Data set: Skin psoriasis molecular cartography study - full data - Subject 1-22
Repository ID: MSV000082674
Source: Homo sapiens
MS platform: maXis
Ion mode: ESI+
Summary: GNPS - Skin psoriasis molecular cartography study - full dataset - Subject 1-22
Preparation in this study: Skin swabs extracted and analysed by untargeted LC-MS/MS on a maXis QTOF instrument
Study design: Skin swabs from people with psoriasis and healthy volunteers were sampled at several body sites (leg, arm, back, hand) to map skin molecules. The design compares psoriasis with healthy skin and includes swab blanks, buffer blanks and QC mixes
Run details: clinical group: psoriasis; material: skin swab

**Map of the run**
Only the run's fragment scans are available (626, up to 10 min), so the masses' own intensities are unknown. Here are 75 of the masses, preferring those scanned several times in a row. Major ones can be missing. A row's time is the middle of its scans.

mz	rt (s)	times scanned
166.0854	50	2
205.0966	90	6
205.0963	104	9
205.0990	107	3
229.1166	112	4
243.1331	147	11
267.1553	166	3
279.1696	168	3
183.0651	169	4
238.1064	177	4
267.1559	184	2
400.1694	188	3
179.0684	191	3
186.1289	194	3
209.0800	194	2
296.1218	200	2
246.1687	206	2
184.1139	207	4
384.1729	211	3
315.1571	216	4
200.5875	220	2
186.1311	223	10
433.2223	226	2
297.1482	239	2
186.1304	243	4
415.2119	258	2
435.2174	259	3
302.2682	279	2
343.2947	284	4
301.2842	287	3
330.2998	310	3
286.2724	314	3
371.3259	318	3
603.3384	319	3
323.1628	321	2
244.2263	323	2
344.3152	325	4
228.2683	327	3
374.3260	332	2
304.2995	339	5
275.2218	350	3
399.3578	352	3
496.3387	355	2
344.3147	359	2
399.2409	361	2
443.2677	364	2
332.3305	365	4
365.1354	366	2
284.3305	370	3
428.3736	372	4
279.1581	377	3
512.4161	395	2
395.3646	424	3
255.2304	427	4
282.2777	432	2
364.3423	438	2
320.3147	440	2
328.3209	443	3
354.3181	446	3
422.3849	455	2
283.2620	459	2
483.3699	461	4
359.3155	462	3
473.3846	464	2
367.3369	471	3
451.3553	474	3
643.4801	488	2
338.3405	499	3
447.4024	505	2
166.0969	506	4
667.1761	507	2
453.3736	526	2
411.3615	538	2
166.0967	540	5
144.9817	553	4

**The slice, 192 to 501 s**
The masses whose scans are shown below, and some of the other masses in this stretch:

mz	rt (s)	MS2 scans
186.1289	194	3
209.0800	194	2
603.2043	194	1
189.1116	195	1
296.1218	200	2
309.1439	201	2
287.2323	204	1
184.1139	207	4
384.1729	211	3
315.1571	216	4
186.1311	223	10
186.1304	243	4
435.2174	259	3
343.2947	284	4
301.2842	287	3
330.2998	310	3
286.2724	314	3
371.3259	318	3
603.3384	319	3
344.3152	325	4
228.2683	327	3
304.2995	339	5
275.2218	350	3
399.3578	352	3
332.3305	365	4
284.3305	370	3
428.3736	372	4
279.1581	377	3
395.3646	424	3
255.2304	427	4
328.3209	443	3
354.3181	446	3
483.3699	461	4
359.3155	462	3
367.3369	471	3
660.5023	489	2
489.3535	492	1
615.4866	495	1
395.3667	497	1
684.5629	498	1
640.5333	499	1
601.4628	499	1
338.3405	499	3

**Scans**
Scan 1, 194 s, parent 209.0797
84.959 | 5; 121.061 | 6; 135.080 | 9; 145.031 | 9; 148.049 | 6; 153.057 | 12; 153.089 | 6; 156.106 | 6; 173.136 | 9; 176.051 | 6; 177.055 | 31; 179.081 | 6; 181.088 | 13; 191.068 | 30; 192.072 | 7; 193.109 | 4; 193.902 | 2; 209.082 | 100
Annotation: Ion C11H13O4+, likely [M+H]+ of C11H12O4; structure open.

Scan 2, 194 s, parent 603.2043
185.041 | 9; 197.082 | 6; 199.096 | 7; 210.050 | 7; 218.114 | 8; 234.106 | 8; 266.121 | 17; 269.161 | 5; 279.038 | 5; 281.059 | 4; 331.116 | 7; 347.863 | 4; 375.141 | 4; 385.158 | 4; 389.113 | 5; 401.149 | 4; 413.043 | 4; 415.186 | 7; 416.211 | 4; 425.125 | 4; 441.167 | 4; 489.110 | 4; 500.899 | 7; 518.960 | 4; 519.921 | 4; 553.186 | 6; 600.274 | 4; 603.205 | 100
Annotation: Ion formula probably C28H36NaO13+. This scan alone may not settle the call.

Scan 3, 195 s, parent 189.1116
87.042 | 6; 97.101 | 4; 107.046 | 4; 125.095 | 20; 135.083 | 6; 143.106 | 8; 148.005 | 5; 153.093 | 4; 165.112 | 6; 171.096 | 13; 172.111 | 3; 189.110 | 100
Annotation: [M+H]+ of C9H16O4; best candidate, uncertain: Azelaic acid, O=C(O)CCCCCCCC(=O)O.

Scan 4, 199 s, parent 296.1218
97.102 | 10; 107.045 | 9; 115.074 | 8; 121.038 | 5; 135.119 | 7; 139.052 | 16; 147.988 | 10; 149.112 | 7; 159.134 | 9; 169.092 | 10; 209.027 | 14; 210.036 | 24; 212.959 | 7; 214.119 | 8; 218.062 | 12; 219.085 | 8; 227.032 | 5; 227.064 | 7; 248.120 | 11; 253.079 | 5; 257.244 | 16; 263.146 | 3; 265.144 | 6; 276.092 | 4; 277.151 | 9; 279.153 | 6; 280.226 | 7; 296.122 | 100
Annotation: [M+H]+ of C17H17N3S; best candidate, uncertain: c1ccc2c(c1)N=C(N1CCNCC1)c1ccccc1S2.

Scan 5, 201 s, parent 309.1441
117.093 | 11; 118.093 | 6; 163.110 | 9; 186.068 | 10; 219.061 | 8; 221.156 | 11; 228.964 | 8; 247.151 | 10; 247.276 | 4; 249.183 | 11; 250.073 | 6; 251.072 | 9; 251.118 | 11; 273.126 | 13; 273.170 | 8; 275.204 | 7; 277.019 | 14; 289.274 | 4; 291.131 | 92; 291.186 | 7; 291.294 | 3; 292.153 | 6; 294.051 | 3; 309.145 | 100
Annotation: Ion formula probably C15H21N2O5+. This scan alone may not settle the call.

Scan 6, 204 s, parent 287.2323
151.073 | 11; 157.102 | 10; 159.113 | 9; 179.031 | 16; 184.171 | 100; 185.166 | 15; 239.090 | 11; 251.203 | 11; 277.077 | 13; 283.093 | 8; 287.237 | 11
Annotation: Ion C15H31N2O3+, likely [M+H]+ of C15H30N2O3; structure open. This scan alone may not settle the call.
Annotated peaks:
  185.166 C10H21N2O+ loss of C5H10O2
  184.171 C11H22NO+ loss of C4H9NO2
  159.113 C7H15N2O2+ loss of C8H16O
  157.102 C12H13+

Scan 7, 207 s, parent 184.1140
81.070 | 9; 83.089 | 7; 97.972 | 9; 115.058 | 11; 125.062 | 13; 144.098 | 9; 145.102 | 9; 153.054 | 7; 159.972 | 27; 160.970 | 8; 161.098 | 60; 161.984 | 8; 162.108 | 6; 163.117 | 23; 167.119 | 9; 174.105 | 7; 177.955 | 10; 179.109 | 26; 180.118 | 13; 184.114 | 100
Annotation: By mass alone: 81.070 C6H9+.

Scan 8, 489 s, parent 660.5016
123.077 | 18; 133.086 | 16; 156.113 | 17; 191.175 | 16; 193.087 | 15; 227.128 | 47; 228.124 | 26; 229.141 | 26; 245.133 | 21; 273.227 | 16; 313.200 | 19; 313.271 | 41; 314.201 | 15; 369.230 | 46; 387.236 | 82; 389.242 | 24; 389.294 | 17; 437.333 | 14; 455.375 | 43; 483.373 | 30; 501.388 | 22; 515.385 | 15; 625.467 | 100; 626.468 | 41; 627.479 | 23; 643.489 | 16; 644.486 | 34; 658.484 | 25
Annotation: Ion formula C36H70NO9+; adduct and structure open. This scan alone may not settle the call.
Annotated peaks:
  625.467 C36H65O8+ loss of H2O + NH3
  455.375 C27H51O5+
  387.236 C20H35O7+
  314.201 C24H26+•
  313.200 C17H29O5+
  245.133 C19H17+
  228.124 C11H18NO4+
  227.128 C12H19O4+
  193.087 C11H13O3+

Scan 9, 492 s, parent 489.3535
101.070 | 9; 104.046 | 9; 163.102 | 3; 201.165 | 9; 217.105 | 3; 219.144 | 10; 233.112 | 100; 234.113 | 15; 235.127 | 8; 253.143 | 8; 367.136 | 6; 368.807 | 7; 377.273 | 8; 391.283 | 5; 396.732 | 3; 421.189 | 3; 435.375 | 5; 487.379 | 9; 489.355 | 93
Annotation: Ion formula probably C30H49O5+. This scan alone may not settle the call. Much of the strong signal is not assigned to this ion.

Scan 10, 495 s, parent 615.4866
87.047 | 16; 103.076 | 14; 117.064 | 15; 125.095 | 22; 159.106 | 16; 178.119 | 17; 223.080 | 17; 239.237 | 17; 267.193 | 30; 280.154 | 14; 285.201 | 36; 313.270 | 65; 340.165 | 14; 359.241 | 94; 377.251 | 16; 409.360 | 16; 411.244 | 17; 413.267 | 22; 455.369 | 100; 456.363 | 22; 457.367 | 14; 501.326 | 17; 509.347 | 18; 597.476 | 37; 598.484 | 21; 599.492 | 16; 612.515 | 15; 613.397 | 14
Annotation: Neutral losses: H2O to 597.476. By mass alone: 103.076 C5H11O2+.

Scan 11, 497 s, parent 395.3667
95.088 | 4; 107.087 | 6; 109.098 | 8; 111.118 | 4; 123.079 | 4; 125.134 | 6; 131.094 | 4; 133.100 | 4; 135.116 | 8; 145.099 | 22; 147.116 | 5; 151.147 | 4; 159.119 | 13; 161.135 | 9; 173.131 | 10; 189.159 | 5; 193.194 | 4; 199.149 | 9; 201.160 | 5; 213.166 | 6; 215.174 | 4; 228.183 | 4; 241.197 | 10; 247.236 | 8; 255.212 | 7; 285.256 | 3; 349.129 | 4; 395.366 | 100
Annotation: Ion formula probably C29H47+. This scan alone may not settle the call.

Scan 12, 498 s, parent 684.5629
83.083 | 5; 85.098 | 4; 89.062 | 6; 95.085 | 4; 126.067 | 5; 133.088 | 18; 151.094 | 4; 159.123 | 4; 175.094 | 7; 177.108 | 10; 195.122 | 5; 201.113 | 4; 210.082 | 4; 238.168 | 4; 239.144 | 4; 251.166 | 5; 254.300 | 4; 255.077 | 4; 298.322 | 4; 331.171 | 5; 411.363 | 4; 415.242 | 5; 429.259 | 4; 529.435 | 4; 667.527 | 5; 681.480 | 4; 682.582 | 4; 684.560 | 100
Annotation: Ion formula probably C36H78NO10+.

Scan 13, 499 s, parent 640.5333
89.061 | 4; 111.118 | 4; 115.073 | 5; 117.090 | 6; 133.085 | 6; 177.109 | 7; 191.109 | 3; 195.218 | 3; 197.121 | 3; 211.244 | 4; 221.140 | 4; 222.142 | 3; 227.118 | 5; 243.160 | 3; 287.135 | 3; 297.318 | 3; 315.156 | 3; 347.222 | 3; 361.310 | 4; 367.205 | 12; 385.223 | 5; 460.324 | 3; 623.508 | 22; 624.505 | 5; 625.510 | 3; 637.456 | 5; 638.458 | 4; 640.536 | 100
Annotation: Ion formula probably C34H74NO9+.

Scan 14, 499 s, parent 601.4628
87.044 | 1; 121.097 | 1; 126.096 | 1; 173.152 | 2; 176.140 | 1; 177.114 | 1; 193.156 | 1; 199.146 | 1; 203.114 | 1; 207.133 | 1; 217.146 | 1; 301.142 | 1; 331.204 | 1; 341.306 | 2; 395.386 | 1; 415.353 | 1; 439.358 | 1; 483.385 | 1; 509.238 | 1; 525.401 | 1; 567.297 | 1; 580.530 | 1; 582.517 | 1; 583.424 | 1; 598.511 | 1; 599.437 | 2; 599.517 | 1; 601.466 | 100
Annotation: Ion formula probably C32H66NaO8+. This ion alone may not settle the call.

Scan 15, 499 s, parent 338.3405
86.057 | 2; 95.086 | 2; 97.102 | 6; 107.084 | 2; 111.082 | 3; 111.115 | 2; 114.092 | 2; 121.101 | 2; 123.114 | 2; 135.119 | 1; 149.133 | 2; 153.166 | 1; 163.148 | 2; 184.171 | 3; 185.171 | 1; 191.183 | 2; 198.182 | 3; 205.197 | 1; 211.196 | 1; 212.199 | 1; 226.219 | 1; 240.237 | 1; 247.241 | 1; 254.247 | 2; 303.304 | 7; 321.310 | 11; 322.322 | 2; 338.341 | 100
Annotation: Ion formula C22H44NO+; adduct and structure open.

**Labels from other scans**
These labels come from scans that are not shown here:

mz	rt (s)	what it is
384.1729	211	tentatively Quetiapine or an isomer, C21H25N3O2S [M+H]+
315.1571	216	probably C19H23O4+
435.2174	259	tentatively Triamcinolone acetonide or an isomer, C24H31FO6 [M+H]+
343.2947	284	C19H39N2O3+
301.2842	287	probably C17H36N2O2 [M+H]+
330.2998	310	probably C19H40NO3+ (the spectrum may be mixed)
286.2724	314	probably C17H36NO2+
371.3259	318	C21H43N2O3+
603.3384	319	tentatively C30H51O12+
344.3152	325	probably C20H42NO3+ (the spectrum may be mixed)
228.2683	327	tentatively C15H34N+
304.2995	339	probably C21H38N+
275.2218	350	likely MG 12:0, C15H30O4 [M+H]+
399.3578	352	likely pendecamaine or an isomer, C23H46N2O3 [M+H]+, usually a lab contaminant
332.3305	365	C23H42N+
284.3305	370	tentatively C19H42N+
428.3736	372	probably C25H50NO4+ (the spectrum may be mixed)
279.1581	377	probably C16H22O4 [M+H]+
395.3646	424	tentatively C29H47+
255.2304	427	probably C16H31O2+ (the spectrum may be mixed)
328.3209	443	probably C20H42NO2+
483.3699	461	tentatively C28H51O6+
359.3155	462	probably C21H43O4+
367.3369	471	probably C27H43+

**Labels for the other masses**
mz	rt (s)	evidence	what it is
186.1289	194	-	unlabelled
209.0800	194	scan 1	probably C11H12O4 [M+H]+
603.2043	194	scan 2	tentatively C28H36NaO13+
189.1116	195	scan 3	tentatively Azelaic acid, C9H16O4 [M+H]+
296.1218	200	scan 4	tentatively c1ccc2c(c1)N=C(N1CCNCC1)c1ccccc1S2, C17H17N3S [M+H]+
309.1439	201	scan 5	tentatively C15H21N2O5+
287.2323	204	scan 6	probably C15H30N2O3 [M+H]+
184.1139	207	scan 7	unlabelled
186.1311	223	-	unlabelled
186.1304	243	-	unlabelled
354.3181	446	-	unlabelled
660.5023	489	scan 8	probably C36H70NO9+
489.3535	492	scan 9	tentatively C30H49O5+ (the spectrum may be mixed)
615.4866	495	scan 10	unlabelled
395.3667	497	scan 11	tentatively C29H47+
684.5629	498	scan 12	tentatively C36H78NO10+
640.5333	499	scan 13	tentatively C34H74NO9+
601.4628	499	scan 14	tentatively C32H66NaO8+
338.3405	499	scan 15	probably C22H44NO+